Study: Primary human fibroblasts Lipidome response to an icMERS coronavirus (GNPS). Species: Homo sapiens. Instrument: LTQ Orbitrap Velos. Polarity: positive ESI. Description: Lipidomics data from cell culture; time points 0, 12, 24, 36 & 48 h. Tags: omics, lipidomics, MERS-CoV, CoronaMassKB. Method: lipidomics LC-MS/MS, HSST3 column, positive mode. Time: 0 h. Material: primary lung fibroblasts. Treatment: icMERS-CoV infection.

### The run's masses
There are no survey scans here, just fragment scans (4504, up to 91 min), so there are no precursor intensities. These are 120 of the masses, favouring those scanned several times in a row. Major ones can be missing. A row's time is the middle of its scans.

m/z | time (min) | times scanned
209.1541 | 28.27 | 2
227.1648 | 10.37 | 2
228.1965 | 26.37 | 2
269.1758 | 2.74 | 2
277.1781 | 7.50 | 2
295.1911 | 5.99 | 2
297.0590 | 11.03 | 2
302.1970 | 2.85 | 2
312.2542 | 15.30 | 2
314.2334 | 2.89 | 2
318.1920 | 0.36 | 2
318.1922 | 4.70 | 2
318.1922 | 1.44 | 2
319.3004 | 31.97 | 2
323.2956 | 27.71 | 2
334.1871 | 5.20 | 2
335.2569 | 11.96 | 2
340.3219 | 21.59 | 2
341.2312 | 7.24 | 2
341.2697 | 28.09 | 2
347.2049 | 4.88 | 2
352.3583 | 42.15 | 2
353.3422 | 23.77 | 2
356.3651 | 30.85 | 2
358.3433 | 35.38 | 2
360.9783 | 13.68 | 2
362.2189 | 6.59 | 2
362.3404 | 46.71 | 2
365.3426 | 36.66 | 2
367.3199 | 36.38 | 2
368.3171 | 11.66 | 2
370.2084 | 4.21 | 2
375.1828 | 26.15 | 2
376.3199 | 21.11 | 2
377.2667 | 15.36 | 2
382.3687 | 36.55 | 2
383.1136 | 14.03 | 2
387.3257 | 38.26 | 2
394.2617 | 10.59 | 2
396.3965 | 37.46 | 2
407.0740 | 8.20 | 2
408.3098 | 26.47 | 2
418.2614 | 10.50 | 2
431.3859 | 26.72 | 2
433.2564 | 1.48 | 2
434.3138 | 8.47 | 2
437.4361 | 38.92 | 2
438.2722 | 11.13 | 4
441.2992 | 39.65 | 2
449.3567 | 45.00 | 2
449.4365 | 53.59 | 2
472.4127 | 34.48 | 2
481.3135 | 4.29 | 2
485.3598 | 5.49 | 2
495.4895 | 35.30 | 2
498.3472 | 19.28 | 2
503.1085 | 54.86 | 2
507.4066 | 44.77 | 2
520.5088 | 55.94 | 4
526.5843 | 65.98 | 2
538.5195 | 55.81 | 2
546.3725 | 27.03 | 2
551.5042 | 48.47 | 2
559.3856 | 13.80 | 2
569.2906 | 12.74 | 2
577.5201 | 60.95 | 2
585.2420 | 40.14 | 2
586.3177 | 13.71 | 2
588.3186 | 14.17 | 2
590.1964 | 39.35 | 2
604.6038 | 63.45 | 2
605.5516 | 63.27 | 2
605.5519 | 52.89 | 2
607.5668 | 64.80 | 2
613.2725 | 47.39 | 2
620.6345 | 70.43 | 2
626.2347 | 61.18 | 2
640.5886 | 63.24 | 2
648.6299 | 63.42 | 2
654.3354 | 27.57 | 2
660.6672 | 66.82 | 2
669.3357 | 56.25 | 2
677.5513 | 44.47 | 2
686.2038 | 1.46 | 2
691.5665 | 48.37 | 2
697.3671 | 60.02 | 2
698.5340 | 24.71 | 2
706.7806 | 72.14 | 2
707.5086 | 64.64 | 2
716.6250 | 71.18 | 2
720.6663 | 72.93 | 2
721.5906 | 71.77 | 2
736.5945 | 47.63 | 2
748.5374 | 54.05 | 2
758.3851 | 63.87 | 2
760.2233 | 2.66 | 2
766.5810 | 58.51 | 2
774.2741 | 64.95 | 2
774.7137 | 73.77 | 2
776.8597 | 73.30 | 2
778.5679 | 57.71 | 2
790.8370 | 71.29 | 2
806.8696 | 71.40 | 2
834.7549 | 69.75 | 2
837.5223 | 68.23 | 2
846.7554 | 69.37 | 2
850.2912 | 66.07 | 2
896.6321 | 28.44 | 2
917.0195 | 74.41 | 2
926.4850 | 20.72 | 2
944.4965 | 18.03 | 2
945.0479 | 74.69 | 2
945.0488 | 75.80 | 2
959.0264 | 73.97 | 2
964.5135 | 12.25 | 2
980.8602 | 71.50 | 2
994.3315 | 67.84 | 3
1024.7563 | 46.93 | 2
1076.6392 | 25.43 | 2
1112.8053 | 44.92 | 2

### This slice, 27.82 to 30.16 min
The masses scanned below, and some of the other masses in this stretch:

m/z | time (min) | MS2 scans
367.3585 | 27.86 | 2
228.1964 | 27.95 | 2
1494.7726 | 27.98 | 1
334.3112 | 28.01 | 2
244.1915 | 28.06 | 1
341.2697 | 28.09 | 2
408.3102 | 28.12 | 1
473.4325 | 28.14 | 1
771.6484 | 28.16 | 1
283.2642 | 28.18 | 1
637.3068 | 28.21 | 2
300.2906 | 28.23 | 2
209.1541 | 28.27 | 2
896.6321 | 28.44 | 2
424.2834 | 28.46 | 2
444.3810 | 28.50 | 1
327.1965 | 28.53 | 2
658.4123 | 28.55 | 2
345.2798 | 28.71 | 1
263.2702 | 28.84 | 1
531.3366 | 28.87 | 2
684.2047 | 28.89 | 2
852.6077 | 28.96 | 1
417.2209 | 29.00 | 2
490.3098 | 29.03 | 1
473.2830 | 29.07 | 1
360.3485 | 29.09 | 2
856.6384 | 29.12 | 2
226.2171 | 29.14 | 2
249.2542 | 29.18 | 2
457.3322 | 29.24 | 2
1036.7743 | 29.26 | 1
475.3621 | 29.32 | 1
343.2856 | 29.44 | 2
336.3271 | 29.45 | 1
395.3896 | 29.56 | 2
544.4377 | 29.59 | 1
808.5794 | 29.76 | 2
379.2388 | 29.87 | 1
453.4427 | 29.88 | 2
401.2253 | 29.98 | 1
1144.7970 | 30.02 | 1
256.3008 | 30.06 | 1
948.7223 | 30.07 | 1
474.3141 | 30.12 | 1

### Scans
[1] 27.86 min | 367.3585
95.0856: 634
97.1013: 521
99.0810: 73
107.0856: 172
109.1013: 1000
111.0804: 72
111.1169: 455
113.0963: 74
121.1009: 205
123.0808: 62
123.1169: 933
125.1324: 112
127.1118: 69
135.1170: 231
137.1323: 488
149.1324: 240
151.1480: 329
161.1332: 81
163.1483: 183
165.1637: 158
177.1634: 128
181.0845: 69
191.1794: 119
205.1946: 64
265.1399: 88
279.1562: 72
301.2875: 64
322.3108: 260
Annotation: Likely formula C24H46O2 ([M+H]+, ion C24H47O2+).
Peak assignments: 95.0856 C7H11+ | 97.1013 C7H13+ | 99.0810 C6H11O+ | 107.0856 C8H11+ | 109.1013 C8H13+ | 111.0804 C7H11O+ | 111.1169 C8H15+ | 113.0963 C7H13O+ | 121.1009 C9H13+ | 123.0808 C8H11O+ | 123.1169 C9H15+ | 125.1324 C9H17+ | 127.1118 C8H15O+ | 135.1170 C10H15+ | 137.1323 C10H17+ | 149.1324 C11H17+ | 151.1480 C11H19+ | 161.1332 C12H17+ | 163.1483 C12H19+ | 165.1637 C12H21+ | 177.1634 C13H21+ | 191.1794 C14H23+

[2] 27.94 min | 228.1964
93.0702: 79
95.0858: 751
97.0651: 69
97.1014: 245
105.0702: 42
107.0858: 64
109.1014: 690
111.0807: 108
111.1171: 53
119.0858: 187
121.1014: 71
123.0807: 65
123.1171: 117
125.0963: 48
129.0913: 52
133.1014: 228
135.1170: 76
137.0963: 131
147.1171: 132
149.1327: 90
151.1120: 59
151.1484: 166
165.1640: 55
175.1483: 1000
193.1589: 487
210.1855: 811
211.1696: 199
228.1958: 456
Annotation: The ion is C13H26NO2+. Class: Fatty Acyls.
Peak assignments: 93.0702 C7H9+ | 95.0858 C7H11+ loss of C6H15NO2 | 97.0651 C6H9O+ loss of C7H17NO | 97.1014 C7H13+ loss of C6H13NO2 | 105.0702 C8H9+ | 107.0858 C8H11+ | 109.1014 C8H13+ loss of C5H13NO2 | 111.0807 C7H11O+ loss of C6H15NO | 111.1171 C8H15+ loss of C5H11NO2 | 119.0858 C9H11+ | 121.1014 C9H13+ | 123.0807 C8H11O+ | 123.1171 C9H15+ loss of C4H11NO2 | 125.0963 C8H13O+ loss of C5H13NO | 129.0913 C7H13O2+ loss of C6H13N | 133.1014 C10H13+ | 135.1170 C10H15+ | 147.1171 C11H15+ | 149.1327 C11H17+ | 151.1120 C10H15O+ | 151.1484 C11H19+ loss of C2H7NO2 | 165.1640 C12H21+ loss of CH5NO2 | 175.1483 C13H19+ loss of 2 H2O + NH3 | 193.1589 C13H21O+ loss of H2O + NH3 | 210.1855 C13H24NO+ loss of H2O | 211.1696 C13H23O2+ loss of NH3 | 228.1958 precursor

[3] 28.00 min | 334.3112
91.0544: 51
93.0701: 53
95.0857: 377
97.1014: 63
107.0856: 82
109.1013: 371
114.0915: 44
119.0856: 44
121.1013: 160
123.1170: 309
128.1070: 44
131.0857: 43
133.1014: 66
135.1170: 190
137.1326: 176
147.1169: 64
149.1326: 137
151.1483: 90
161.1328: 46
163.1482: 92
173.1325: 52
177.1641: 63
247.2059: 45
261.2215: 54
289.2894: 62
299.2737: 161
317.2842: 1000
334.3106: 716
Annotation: The ion is C22H40NO+.
Peak assignments: 91.0544 C7H7+ | 93.0701 C7H9+ | 95.0857 C7H11+ | 97.1014 C7H13+ | 107.0856 C8H11+ | 109.1013 C8H13+ | 114.0915 C6H12NO+ | 119.0856 C9H11+ | 121.1013 C9H13+ | 123.1170 C9H15+ | 128.1070 C7H14NO+ | 131.0857 C10H11+ | 133.1014 C10H13+ | 135.1170 C10H15+ loss of C12H25NO | 137.1326 C10H17+ loss of C12H23NO | 147.1169 C11H15+ loss of C11H25NO | 149.1326 C11H17+ loss of C11H23NO | 151.1483 C11H19+ loss of C11H21NO | 161.1328 C12H17+ loss of C10H23NO | 163.1482 C12H19+ loss of C10H21NO | 173.1325 C13H17+ | 177.1641 C13H21+ loss of C9H19NO | 247.2059 C17H27O+ loss of C5H13N | 261.2215 C18H29O+ loss of C4H11N | 289.2894 C21H37+ loss of CH3NO | 299.2737 C22H35+ loss of H2O + NH3 | 317.2842 C22H37O+ loss of NH3 | 334.3106 precursor

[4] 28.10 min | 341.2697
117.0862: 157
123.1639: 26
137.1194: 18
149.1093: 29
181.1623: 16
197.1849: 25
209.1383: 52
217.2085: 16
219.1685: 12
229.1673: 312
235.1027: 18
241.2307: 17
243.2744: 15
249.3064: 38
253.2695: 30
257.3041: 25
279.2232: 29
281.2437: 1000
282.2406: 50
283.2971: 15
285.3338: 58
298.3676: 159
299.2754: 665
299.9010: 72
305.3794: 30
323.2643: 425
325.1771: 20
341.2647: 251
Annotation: Tentative composition C20H37O4+. This ion alone may not settle the call. Much of the strong signal is not assigned to this ion.

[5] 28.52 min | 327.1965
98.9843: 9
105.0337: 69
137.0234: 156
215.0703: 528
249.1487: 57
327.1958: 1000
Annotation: [M+H]+ of C21H26O3: Octabenzone, CCCCCCCCOc1ccc(C(=O)c2ccccc2)c(O)c1, or an isomer much like it. Class: Benzene and substituted derivatives.
Peak assignments: 105.0337 C7H5O+ | 137.0234 C7H5O3+ loss of C14H22 | 215.0703 C13H11O3+ loss of C8H16 | 249.1487 C15H21O3+ loss of C6H6 | 327.1958 precursor
Structure candidates for C21H26O3 [M+H]+, most likely first: Octabenzone, CCCCCCCCOc1ccc(C(=O)c2ccccc2)c(O)c1: 0.47 | something else: 0.53

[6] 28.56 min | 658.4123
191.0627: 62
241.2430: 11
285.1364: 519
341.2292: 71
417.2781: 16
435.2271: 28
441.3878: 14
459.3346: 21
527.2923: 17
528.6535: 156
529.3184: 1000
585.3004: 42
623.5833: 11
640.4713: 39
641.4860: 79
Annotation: Tentative composition C41H56NO6+. Class: Benzene and substituted derivatives. This scan alone may not settle the call.
Peak assignments: 285.1364 C17H19NO3+• | 529.3184 C34H43NO4+•

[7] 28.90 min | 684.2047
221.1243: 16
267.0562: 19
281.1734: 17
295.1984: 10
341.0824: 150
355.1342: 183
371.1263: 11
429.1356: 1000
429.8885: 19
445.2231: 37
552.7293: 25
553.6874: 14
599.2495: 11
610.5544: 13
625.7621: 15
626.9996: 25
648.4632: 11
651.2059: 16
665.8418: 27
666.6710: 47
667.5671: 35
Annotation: Likely siloxane background ion. This scan alone may not settle the call.

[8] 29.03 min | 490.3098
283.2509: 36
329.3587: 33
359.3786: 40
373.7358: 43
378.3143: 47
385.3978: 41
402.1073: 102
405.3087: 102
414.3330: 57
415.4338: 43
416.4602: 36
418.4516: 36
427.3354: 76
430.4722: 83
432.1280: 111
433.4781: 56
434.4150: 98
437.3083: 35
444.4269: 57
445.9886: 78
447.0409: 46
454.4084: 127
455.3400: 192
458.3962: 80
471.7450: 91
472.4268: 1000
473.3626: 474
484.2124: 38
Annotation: Tentative composition C28H45NO4P+. This ion alone may not settle the call. Much of the strong signal is not assigned to this ion.

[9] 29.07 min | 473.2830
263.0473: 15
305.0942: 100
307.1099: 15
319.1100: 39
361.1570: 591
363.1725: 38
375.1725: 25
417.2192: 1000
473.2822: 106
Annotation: Likely formula C28H41O4P ([M+H]+, ion C28H42O4P+).
Peak assignments: 305.0942 C16H18O4P+ loss of C12H24 | 361.1570 C20H26O4P+ loss of C8H16 | 417.2192 C24H34O4P+ loss of C4H8 | 473.2822 precursor
Structure candidates for C28H41O4P [M+H]+, most likely first: CC(C)(C)c1cc2c(c(C(C)(C)C)c1)OP(=O)(O)Oc1c-2cc(C(C)(C)C)cc1C(C)(C)C: 0.40 | CCCc1cc2c(c(C(C)(C)C)c1)OP(=O)(O)Oc1c(cc(CCC)cc1C(C)(C)C)CC2: 0.03 | something else: 0.57

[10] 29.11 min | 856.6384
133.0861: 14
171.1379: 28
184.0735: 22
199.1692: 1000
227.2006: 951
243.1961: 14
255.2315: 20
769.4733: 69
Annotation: Likely formula C44H86O14 ([M+NH4]+, ion C44H90NO14+).
Peak assignments: 199.1692 C12H23O2+ | 227.2006 C14H27O2+
Structure candidates for C44H86O14 [M+NH4]+, most likely first: CCCCCCCCCCCC(=O)OCCOCCOCCOCCOCCOCCOCCOCCOCCOCCOCCOC(=O)CCCCCCCCC: 0.45 | something else: 0.55

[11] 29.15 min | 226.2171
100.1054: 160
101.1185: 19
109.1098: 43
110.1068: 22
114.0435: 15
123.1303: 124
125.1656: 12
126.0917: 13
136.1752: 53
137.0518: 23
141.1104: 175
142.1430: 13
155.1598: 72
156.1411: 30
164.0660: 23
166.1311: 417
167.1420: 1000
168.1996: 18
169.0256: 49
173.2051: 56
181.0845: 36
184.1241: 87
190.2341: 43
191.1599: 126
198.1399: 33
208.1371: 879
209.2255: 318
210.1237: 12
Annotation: Tentative composition C14H28NO+. This scan alone may not settle the call. Much of the strong signal is not assigned to this ion.

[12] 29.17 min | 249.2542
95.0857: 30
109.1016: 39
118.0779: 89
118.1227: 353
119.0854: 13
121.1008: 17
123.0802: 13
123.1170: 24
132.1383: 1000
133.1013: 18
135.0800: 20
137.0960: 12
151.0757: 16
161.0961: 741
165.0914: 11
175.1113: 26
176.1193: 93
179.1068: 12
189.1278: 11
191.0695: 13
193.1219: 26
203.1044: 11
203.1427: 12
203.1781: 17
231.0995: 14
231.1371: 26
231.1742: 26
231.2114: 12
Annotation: Fragments with one fitting formula: 132.1383 C7H18NO+, 118.1227 C6H16NO+.

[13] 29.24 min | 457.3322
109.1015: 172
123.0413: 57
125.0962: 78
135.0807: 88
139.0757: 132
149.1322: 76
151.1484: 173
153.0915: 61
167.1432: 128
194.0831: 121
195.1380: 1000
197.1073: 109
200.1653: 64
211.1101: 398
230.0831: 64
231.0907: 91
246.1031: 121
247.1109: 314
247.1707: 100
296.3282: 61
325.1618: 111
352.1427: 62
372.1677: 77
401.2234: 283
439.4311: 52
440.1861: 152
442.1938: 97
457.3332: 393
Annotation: Tentative composition C29H45O4+. This scan alone may not settle the call.
Peak assignments: 109.1015 C8H13+ | 125.0962 C8H13O+ | 135.0807 C9H11O+ | 139.0757 C8H11O2+ | 149.1322 C11H17+ | 151.1484 C11H19+ | 153.0915 C9H13O2+ | 167.1432 C11H19O+ | 195.1380 C12H19O2+ | 247.1109 C18H15O+ | 247.1707 C16H23O2+ | 457.3332 precursor

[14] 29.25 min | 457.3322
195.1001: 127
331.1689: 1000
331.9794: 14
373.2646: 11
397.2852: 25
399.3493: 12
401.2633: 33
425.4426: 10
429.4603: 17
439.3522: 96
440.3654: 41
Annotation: Tentative composition C29H45O4+. This scan alone may not settle the call. Much of the strong signal is not assigned to this ion.

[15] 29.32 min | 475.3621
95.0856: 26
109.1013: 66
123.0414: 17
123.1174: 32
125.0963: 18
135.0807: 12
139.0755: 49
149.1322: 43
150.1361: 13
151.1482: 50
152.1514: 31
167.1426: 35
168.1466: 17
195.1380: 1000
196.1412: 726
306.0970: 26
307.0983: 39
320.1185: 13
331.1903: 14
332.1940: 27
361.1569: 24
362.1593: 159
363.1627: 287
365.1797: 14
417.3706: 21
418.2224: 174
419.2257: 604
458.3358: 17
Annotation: Fragments with one fitting formula: 151.1482 C11H19+, 109.1013 C8H13+.

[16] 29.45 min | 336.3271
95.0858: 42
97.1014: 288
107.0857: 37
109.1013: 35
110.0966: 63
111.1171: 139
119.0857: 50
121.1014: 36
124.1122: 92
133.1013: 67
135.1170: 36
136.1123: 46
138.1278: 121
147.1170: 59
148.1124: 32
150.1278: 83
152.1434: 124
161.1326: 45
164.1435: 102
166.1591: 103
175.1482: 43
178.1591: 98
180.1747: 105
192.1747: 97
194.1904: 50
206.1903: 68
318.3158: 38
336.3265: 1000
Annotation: Likely formula C22H41NO ([M+H]+, ion C22H42NO+).
Peak assignments: 95.0858 C7H11+ | 97.1014 C7H13+ | 107.0857 C8H11+ | 109.1013 C8H13+ | 110.0966 C7H12N+ | 111.1171 C8H15+ | 119.0857 C9H11+ | 121.1014 C9H13+ | 124.1122 C8H14N+ | 133.1013 C10H13+ | 135.1170 C10H15+ | 136.1123 C9H14N+ | 138.1278 C9H16N+ loss of C13H26O | 147.1170 C11H15+ | 148.1124 C10H14N+ | 150.1278 C10H16N+ loss of C12H26O | 152.1434 C10H18N+ loss of C12H24O | 161.1326 C12H17+ | 164.1435 C11H18N+ loss of C11H24O | 166.1591 C11H20N+ loss of C11H22O | 175.1482 C13H19+ | 178.1591 C12H20N+ loss of C10H22O | 180.1747 C12H22N+ loss of C10H20O | 192.1747 C13H22N+ loss of C9H20O | 194.1904 C13H24N+ loss of C9H18O | 206.1903 C14H24N+ loss of C8H18O | 318.3158 C22H40N+ loss of H2O | 336.3265 precursor

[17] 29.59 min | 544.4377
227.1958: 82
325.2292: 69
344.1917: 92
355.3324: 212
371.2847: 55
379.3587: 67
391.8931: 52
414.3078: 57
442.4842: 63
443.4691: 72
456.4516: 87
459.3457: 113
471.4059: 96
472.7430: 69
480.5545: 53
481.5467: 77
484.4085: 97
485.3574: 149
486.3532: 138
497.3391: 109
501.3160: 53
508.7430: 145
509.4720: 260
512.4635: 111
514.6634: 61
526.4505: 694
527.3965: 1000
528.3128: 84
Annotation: Tentative composition C34H58NO4+.

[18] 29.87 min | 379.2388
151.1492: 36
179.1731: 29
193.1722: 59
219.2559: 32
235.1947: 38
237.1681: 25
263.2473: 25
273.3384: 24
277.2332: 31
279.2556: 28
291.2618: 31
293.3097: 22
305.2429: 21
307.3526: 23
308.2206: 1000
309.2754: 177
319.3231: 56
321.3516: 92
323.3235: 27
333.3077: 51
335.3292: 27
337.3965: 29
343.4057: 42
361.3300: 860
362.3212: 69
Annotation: Tentative composition C24H31N2O2+. This scan alone may not settle the call.

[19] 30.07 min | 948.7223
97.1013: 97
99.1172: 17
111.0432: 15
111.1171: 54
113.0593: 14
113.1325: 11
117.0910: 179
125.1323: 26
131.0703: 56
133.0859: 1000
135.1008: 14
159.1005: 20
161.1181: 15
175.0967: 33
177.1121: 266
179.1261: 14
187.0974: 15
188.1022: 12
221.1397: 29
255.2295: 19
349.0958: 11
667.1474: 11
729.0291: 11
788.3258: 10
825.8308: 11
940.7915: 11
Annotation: Likely formula C48H98O16 ([M+NH4]+, ion C48H102NO16+).
Peak assignments: 97.1013 C7H13+ | 111.1171 C8H15+ | 117.0910 C6H13O2+ | 131.0703 C6H11O3+ | 133.0859 C6H13O3+ | 177.1121 C8H17O4+
Structure candidates for C48H98O16 [M+NH4]+, most likely first: CCCCCCCCCCCCCCCCCCOCCOCCOCCOCCOCCOCCOCCOCCOCCOCCOCCOCCOCCOCCOCCO: 0.60 | something else: 0.40

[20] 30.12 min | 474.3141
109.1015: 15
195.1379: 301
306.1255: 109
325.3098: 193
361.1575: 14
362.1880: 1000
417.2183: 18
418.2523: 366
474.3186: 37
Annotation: Candidate ion formulas, none certain: C28H45NO3P+ 0.19. Losses from the precursor: C4H8 to 418.2523.

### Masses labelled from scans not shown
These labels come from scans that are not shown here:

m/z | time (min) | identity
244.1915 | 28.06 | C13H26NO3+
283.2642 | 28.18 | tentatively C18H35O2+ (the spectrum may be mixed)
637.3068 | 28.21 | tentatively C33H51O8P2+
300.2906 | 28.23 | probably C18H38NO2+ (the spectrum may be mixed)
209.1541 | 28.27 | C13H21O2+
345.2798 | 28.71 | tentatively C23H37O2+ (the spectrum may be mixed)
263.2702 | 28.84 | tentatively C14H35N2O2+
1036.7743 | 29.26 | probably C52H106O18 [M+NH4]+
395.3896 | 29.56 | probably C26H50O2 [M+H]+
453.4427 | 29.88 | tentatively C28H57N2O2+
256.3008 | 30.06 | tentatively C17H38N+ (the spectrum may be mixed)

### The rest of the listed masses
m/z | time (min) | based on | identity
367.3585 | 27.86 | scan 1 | probably C24H46O2 [M+H]+
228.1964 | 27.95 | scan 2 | C13H26NO2+
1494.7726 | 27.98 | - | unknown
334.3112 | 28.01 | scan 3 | C22H40NO+
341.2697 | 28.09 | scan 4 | tentatively C20H37O4+ (the spectrum may be mixed)
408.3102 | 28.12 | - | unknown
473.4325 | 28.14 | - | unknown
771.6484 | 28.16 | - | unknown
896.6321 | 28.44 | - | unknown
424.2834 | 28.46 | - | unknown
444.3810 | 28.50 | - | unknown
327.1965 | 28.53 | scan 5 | Octabenzone or an isomer, C21H26O3 [M+H]+, usually a lab contaminant
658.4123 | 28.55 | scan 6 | tentatively C41H56NO6+
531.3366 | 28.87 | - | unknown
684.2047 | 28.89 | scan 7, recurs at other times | probably a siloxane background ion (perhaps background, or a peak's tail)
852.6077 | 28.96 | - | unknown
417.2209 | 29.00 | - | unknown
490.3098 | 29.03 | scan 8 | tentatively C28H45NO4P+ (the spectrum may be mixed)
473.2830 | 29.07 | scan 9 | probably C28H41O4P [M+H]+
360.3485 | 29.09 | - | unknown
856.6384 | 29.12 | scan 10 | probably C44H86O14 [M+NH4]+
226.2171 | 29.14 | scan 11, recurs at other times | tentatively C14H28NO+ (the spectrum may be mixed) (perhaps background, or a peak's tail)
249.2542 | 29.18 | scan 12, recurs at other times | unknown (perhaps background, or a peak's tail)
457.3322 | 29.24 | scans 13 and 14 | tentatively C29H45O4+
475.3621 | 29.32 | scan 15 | unknown
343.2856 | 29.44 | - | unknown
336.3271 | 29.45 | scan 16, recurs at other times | probably C22H41NO [M+H]+ (perhaps background, or a peak's tail)
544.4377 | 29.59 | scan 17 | tentatively C34H58NO4+
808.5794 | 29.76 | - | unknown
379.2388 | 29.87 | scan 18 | tentatively C24H31N2O2+
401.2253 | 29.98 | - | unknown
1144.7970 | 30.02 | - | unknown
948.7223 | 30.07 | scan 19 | probably C48H98O16 [M+NH4]+
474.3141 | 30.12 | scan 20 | unknown